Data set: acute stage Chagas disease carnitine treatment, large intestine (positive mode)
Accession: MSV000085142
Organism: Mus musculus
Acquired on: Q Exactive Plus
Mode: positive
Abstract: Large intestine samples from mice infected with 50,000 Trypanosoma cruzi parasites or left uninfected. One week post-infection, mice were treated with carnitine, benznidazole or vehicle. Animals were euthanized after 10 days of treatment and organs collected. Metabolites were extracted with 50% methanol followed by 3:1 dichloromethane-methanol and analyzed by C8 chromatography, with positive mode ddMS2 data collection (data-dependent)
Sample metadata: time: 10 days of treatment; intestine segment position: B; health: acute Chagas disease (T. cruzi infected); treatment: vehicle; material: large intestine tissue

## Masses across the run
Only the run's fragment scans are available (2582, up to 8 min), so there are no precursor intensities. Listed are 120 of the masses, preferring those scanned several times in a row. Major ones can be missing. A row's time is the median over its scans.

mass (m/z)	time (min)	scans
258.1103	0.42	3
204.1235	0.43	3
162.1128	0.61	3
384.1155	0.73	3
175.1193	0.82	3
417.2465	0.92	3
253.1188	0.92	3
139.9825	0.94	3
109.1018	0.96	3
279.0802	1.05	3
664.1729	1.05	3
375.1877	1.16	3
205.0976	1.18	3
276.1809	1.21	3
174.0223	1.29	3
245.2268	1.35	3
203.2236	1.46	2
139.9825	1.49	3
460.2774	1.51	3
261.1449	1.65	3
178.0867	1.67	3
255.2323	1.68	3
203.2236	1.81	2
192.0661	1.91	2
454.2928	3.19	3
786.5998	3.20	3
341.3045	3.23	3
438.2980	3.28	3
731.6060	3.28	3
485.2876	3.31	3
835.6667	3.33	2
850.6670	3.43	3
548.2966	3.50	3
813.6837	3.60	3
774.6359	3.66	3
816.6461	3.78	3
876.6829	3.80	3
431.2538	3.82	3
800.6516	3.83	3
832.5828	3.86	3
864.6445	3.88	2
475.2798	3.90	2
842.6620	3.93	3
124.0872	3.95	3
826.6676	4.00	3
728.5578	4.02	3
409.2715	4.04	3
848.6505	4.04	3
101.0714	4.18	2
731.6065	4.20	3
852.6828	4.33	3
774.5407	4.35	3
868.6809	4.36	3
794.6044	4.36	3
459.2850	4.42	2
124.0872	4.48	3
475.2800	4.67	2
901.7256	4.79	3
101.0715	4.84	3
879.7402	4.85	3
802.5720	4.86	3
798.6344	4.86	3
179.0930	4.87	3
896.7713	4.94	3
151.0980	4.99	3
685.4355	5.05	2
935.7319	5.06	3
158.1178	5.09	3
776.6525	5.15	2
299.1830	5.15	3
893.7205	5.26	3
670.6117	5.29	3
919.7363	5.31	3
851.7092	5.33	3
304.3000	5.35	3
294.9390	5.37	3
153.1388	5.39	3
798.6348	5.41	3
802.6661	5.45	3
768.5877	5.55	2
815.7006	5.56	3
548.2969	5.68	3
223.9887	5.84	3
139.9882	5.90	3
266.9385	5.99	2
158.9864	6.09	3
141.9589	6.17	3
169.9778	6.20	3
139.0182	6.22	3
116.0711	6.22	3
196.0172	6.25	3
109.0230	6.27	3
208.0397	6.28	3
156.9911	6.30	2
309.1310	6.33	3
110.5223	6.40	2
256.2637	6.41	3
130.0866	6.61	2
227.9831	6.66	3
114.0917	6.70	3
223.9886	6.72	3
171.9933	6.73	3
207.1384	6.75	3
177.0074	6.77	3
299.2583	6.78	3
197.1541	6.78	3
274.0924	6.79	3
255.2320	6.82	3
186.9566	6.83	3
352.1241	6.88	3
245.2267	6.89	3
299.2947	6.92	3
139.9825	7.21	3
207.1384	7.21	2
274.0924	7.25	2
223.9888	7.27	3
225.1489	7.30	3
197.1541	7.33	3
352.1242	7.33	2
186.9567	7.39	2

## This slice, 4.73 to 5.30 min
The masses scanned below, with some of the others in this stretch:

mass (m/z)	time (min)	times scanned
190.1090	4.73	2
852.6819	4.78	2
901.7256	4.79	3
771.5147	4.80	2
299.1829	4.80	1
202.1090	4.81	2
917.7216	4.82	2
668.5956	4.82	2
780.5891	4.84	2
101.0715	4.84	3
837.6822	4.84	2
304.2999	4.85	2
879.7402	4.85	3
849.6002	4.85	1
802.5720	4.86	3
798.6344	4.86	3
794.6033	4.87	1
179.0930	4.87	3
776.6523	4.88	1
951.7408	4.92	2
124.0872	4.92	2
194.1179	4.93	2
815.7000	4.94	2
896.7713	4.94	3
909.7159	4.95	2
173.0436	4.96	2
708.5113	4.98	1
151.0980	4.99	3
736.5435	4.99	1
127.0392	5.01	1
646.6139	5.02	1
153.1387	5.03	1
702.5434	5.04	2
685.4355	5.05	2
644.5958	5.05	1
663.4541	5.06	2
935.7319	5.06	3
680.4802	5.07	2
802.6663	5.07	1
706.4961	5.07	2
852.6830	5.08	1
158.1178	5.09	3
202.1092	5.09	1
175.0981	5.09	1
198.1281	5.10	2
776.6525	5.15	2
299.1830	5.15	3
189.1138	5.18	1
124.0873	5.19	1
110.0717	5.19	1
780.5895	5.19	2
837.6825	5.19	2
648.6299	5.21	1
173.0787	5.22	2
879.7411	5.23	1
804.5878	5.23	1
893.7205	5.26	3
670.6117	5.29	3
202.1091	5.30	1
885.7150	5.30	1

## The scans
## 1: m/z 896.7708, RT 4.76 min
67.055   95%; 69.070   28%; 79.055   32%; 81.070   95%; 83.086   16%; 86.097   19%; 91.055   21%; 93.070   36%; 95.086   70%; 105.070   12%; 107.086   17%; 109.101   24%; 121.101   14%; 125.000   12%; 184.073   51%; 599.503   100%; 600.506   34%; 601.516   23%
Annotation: The ion is best explained as C57H102NO6+.
Peaks:
  67.055 C5H7+
  69.070 C5H9+
  79.055 C6H7+
  81.070 C6H9+
  83.086 C6H11+
  86.097 C5H12N+
  91.055 C7H7+
  93.070 C7H9+
  95.086 C7H11+
  105.070 C8H9+
  107.086 C8H11+
  109.101 C8H13+
  121.101 C9H13+
  599.503 C39H67O4+

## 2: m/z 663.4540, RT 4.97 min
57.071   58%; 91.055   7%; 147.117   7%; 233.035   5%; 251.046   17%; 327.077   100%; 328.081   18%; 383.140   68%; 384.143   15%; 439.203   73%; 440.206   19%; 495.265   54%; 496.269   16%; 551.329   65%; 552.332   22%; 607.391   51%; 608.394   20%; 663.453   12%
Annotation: Level 3: C42H63O4P | [M+H]+ | Tris(2,4-di-tert-butylphenyl)phosphate or isomer | CC(C)(C)c1ccc(OP(=O)(Oc2ccc(C(C)(C)C)cc2C(C)(C)C)Oc2ccc(C(C)(C)C)cc2C(C)(C)C)c(C(C)(C)C)c1.
Peaks:
  327.077 C18H16O4P+
  383.140 C22H24O4P+
  439.203 C26H32O4P+
  495.265 C30H40O4P+
  551.329 C34H48O4P+
  607.391 C38H56O4P+
  663.453 C42H64O4P+ (precursor)

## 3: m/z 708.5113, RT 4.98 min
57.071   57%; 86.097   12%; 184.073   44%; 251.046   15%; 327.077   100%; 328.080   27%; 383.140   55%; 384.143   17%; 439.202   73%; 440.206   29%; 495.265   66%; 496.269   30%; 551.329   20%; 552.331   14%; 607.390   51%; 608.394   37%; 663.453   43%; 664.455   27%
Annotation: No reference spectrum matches. No confident formula. Mass differences fit C2H7N to 663.453. Fragments with one fitting formula: 86.097 C5H12N+, 57.071 C4H9+.

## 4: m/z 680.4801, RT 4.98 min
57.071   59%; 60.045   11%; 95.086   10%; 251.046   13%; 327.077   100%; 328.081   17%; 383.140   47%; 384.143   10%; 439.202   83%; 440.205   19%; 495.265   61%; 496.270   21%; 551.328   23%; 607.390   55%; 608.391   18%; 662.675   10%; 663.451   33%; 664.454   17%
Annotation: Comes out with scan 2, and the two masses fit one molecule, C42H63O4P, as [M+H]+ there and [M+NH4]+ here. [M+NH4]+ of C42H63O4P, probably Tris(2,4-di-tert-butylphenyl)phosphate, CC(C)(C)c1ccc(OP(=O)(Oc2ccc(C(C)(C)C)cc2C(C)(C)C)Oc2ccc(C(C)(C)C)cc2C(C)(C)C)c(C(C)(C)C)c1. (p = 0.72).
Ranked candidates for C42H63O4P [M+NH4]+:
  Tris(2,4-di-tert-butylphenyl)phosphate, CC(C)(C)c1ccc(OP(=O)(Oc2ccc(C(C)(C)C)cc2C(C)(C)C)Oc2ccc(C(C)(C)C)cc2C(C)(C)C)c(C(C)(C)C)c1, p=72%
  something else, p=28%
Peaks:
  57.071 C4H9+ (piece *C(C)(C)C)
  95.086 C7H11+
  251.046 C12H12O4P+
  327.077 C18H16O4P+
  383.140 C22H24O4P+
  439.202 C26H32O4P+
  495.265 C30H40O4P+
  551.328 C34H48O4P+
  607.390 C38H56O4P+

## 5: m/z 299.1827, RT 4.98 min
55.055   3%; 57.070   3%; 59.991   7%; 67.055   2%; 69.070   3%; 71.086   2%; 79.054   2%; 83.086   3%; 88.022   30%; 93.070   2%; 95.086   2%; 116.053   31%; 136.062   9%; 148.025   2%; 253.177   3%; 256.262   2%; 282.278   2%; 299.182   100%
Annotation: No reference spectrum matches. No confident formula. Mass differences fit CH2O2 to 253.177. Fragments with one fitting formula: 95.086 C7H11+, 93.070 C7H9+, 83.086 C6H11+, 79.054 C6H7+, 71.086 C5H11+, 69.070 C5H9+, 67.055 C5H7+, 57.070 C4H9+, 55.055 C4H7+.

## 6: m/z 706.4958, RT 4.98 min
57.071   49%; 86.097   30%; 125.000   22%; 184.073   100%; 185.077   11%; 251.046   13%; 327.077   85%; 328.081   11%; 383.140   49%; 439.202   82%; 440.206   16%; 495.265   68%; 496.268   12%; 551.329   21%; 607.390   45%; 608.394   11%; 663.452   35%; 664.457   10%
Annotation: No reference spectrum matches. No confident formula. Fragments with one fitting formula: 86.097 C5H12N+, 57.071 C4H9+.

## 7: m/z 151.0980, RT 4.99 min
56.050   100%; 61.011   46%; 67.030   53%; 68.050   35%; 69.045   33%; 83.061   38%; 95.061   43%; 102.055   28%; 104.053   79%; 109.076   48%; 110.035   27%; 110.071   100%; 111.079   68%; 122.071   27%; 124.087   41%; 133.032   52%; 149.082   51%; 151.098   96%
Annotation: Ion formula C7H11N4+; adduct and structure open. (p = 0.92).
Peaks:
  56.050 C3H6N+
  67.030 C3H3N2+
  68.050 C4H6N+
  69.045 C3H5N2+
  83.061 C4H7N2+
  95.061 C5H7N2+
  109.076 C6H9N2+
  110.071 C5H8N3+
  122.071 C6H8N3+
  124.087 C6H10N3+
  151.098 C7H11N4+ (precursor)

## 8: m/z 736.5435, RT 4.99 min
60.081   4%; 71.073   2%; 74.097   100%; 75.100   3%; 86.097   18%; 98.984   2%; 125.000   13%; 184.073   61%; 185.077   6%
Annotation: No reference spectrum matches. No confident formula. Fragments with one fitting formula: 86.097 C5H12N+, 74.097 C4H12N+.

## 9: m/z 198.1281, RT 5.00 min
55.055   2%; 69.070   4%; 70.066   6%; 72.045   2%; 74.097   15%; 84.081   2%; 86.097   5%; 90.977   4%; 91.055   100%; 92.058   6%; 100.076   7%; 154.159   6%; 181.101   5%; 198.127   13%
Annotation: Ion formula C14H16N+; adduct and structure open. (p = 1.00).
Peaks:
  70.066 C4H8N+
  91.055 C7H7+
  181.101 C14H13+
  198.127 C14H16N+ (precursor)

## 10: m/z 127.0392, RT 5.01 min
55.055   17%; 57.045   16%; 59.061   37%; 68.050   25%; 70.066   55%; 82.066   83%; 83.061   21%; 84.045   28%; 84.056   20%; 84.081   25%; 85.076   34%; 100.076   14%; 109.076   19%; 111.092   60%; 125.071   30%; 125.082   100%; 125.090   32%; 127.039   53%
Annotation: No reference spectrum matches. No confident formula. Fragments with one fitting formula: 57.045 C2H5N2+, 55.055 C4H7+.

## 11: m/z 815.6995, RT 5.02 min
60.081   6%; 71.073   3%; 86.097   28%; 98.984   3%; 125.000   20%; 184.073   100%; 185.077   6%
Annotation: sphingomyelin; SM 42:1;O2; C47H95N2O6P; [M+H]+.
Peaks:
  60.081 C3H10N+
  86.097 C5H12N+
  125.000 C2H6O4P+
  184.073 C5H15NO4P+

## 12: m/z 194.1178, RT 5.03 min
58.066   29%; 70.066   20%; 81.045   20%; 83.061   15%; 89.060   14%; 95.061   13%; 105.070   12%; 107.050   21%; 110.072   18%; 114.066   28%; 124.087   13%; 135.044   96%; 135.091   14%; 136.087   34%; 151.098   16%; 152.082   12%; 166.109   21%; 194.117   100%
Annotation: Likely formula C11H15NO2 ([M+H]+, ion C11H16NO2+).

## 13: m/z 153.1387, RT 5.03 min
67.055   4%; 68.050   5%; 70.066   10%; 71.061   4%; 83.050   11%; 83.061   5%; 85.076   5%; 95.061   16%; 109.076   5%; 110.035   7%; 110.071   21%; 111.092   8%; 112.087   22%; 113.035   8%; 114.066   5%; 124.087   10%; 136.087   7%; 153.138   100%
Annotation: Best ion formula, uncertain: C9H17N2+. A better scan would help confirm this.

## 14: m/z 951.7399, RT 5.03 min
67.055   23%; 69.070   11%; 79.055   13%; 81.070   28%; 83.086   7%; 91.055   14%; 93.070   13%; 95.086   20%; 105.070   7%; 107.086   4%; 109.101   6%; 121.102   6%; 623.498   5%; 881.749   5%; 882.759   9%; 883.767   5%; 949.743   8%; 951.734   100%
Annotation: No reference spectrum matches. No confident formula. Fragments with one fitting formula: 121.102 C9H13+, 109.101 C8H13+, 107.086 C8H11+, 105.070 C8H9+, 95.086 C7H11+, 93.070 C7H9+, 91.055 C7H7+, 83.086 C6H11+, 81.070 C6H9+, 79.055 C6H7+, 69.070 C5H9+, 67.055 C5H7+.

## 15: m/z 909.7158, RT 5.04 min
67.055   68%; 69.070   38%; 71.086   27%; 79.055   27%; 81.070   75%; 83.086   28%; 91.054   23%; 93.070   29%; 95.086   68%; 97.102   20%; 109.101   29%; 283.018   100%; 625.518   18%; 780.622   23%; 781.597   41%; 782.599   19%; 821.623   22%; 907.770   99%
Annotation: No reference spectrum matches. No confident formula. Fragments with one fitting formula: 109.101 C8H13+, 97.102 C7H13+, 95.086 C7H11+, 93.070 C7H9+, 91.054 C7H7+, 83.086 C6H11+, 81.070 C6H9+, 79.055 C6H7+, 71.086 C5H11+, 69.070 C5H9+, 67.055 C5H7+.

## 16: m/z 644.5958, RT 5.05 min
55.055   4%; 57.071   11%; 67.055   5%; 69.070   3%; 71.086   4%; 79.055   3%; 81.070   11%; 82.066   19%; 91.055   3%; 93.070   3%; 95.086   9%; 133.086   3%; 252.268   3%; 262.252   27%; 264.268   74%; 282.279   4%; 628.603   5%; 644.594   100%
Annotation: A weak lead: Cer 40:1;O2, C40H79NO3, [M+Na]+. (p = 0.56).
Peaks:
  55.055 C4H7+
  57.071 C4H9+
  67.055 C5H7+
  69.070 C5H9+
  71.086 C5H11+
  79.055 C6H7+
  81.070 C6H9+
  82.066 C5H8N+
  93.070 C7H9+
  95.086 C7H11+
  262.252 C16H33NNa+
  264.268 C16H35NNa+
  282.279 C18H36NO+
  644.594 C40H79NNaO3+ (precursor)

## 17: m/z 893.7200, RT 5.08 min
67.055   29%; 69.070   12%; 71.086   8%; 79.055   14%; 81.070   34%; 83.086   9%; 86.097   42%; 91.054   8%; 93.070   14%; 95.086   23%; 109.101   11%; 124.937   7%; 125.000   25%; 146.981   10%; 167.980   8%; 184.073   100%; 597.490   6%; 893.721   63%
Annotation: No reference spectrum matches. No confident formula. Fragments with one fitting formula: 109.101 C8H13+, 95.086 C7H11+, 93.070 C7H9+, 91.054 C7H7+, 86.097 C5H12N+, 83.086 C6H11+, 81.070 C6H9+, 79.055 C6H7+, 71.086 C5H11+, 69.070 C5H9+, 67.055 C5H7+.

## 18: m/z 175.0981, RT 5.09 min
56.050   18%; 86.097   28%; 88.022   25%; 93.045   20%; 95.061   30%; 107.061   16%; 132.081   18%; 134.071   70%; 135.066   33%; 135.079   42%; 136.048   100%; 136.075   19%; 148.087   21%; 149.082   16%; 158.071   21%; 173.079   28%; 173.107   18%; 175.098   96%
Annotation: Ion formula C9H11N4+; adduct and structure open. (p = 0.96).
Peaks:
  56.050 C3H6N+
  93.045 C5H5N2+
  95.061 C5H7N2+
  107.061 C6H7N2+
  134.071 C7H8N3+
  135.066 C6H7N4+
  135.079 C7H9N3+•
  136.075 C6H8N4+•
  148.087 C8H10N3+
  149.082 C7H9N4+
  158.071 C9H8N3+
  175.098 C9H11N4+ (precursor)

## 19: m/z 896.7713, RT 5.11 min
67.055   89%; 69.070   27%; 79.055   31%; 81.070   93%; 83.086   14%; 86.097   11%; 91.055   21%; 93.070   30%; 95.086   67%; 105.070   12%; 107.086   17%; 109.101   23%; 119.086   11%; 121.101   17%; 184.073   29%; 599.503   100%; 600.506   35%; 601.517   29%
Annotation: Ion formula C57H102NO6+; adduct and structure open. (p = 0.99). Likely class: Glycerolipids.
Peaks:
  67.055 C5H7+
  69.070 C5H9+
  79.055 C6H7+
  81.070 C6H9+
  83.086 C6H11+
  91.055 C7H7+
  93.070 C7H9+
  95.086 C7H11+
  105.070 C8H9+
  107.086 C8H11+
  109.101 C8H13+
  119.086 C9H11+
  121.101 C9H13+
  599.503 C39H67O4+

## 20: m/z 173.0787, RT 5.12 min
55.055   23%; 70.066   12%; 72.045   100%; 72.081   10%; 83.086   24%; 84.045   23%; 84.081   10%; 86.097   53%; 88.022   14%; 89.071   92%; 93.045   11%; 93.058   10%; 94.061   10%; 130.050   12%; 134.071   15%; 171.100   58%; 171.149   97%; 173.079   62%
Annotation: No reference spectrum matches. No confident formula. Fragments with one fitting formula: 134.071 C7H8N3+, 130.050 C5H8NO3+, 93.045 C5H5N2+, 70.066 C4H8N+.

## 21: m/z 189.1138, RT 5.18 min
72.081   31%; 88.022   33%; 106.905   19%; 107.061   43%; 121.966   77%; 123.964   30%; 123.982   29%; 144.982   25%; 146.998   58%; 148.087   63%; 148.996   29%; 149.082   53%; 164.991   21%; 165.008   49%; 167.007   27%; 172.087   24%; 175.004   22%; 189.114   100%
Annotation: Best ion formula, uncertain: C10H13N4+. The call may need more than this one scan.

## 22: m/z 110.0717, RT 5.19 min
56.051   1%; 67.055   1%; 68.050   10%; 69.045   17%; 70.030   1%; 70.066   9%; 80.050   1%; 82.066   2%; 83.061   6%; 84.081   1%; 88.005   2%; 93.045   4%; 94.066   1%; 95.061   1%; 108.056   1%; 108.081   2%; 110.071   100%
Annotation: Ion formula C5H8N3+; adduct and structure open. (p = 1.00).
Peaks:
  68.050 C4H6N+
  69.045 C3H5N2+
  70.066 C4H8N+
  83.061 C4H7N2+
  93.045 C5H5N2+
  110.071 C5H8N3+ (precursor)

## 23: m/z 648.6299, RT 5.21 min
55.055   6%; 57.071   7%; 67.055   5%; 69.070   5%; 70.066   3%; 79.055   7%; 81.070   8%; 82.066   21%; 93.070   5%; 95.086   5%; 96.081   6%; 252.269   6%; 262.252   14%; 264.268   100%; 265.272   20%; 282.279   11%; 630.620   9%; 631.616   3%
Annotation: Lipid: Cer 18:1;O2/24:1 (C42H81NO3, [M+H]+).
Peaks:
  55.055 C4H7+
  57.071 C4H9+
  67.055 C5H7+
  69.070 C5H9+
  79.055 C6H7+
  81.070 C6H9+
  82.066 C5H8N+
  93.070 C7H9+
  95.086 C7H11+
  96.081 C6H10N+
  252.269 C17H34N+
  264.268 C18H34N+
  282.279 C18H36NO+
  630.620 C42H80NO2+

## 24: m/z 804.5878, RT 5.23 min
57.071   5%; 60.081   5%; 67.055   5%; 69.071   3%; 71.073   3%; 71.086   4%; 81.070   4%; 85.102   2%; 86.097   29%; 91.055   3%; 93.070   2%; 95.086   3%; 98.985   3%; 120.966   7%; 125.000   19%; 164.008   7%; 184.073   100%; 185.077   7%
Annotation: Best ion formula, uncertain: C47H83NO7P+. (p = 0.58).
Peaks:
  57.071 C4H9+
  60.081 C3H10N+
  67.055 C5H7+
  81.070 C6H9+
  86.097 C5H12N+
  125.000 C2H6O4P+
  184.073 C5H15NO4P+

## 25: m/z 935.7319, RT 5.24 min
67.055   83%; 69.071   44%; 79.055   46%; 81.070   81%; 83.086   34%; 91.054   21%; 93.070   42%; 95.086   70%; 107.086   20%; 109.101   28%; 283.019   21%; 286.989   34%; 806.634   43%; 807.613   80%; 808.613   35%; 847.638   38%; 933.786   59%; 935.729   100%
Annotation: Best ion formula, uncertain: C57H100NaO8+.
Peaks:
  67.055 C5H7+
  69.071 C5H9+
  79.055 C6H7+
  81.070 C6H9+
  83.086 C6H11+
  91.054 C7H7+
  93.070 C7H9+
  95.086 C7H11+
  107.086 C8H11+
  109.101 C8H13+
  807.613 C49H84NaO7+
  935.729 C57H100NaO8+ (precursor)

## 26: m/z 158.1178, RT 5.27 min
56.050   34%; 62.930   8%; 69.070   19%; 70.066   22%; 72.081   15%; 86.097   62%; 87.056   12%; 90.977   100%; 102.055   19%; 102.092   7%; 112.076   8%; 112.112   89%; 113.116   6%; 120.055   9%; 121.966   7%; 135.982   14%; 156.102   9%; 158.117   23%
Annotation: Likely formula C8H15NO2 ([M+H]+, ion C8H16NO2+). (p = 0.87).
Ranked candidates for C8H15NO2 [M+H]+:
  2-(ethenylamino)-4-methylpentanoic acid, C=CNC(CC(C)C)C(=O)O, p=13%
  2-methyl-4-(2-methylpropyl)-1,3-oxazolidin-5-one, CC(C)CC1NC(C)OC1=O, p=12%
  something else, p=75%
Peaks:
  56.050 C3H6N+
  69.070 C5H9+
  70.066 C4H8N+
  72.081 C4H10N+
  86.097 C5H12N+
  102.055 C4H8NO2+
  102.092 C5H12NO+
  112.076 C6H10NO+
  112.112 C7H14N+
  158.117 C8H16NO2+ (precursor)

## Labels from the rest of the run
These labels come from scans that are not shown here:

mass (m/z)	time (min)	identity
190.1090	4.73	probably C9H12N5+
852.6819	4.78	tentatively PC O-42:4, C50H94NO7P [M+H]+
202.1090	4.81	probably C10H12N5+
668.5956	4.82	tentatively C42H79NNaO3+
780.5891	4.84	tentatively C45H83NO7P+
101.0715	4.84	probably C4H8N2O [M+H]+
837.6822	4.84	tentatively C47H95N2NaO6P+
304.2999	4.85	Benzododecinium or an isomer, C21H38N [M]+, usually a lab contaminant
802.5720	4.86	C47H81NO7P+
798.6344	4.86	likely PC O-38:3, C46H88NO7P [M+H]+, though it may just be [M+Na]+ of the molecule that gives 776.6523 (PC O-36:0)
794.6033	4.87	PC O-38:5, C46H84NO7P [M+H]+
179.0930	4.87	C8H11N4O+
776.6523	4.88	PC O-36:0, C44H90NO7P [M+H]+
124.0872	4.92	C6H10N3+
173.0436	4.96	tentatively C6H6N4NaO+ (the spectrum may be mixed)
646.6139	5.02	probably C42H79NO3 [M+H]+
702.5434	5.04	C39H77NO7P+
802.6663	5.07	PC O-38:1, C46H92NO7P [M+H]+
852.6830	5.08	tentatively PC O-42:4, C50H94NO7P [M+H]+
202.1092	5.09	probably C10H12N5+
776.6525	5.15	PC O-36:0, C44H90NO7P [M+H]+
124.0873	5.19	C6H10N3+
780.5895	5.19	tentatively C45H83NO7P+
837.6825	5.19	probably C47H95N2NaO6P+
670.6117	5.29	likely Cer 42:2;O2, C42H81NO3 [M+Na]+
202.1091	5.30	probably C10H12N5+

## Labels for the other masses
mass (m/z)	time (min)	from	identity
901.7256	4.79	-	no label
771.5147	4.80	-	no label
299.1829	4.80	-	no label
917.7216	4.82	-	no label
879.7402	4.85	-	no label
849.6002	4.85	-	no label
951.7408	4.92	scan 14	no label
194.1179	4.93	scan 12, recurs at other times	probably C11H15NO2 [M+H]+ (perhaps background, or a peak's tail)
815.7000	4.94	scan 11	SM 42:1;O2, C47H95N2O6P [M+H]+
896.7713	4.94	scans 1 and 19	C57H102NO6+
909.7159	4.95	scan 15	no label
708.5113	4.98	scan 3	no label
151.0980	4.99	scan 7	C7H11N4+
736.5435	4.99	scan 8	no label
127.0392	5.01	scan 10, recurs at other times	no label (perhaps background, or a peak's tail)
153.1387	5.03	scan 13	tentatively C9H17N2+
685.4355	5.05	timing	probably [M+Na]+ of the molecule that gives 680.4802 (likely Tris(2,4-di-tert-butylphenyl)phosphate), usually a lab contaminant
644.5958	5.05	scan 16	tentatively Cer 40:1;O2, C40H79NO3 [M+Na]+
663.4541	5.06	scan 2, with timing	probably [M+H]+ of the molecule that gives 680.4802 (likely Tris(2,4-di-tert-butylphenyl)phosphate), usually a lab contaminant
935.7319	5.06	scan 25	tentatively C57H100NaO8+
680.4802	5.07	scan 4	likely Tris(2,4-di-tert-butylphenyl)phosphate, C42H63O4P [M+NH4]+, usually a lab contaminant
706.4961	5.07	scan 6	no label
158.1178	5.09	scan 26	probably C8H15NO2 [M+H]+
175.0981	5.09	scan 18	C9H11N4+
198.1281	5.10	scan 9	C14H16N+
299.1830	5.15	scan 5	no label
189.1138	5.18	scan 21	tentatively C10H13N4+
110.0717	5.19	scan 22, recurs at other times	C5H8N3+ (perhaps background, or a peak's tail)
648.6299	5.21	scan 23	Cer 18:1;O2/24:1, C42H81NO3 [M+H]+
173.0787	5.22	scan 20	no label
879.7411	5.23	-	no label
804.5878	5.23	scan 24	tentatively C47H83NO7P+
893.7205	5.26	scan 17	no label
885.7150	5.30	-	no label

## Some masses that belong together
- At 5.07 min, 3 masses probably come from one molecule, likely Tris(2,4-di-tert-butylphenyl)phosphate (C42H63O4P), usually a lab contaminant: 680.4802 [M+NH4]+, 663.4541 [M+H]+ and 685.4355 [M+Na]+.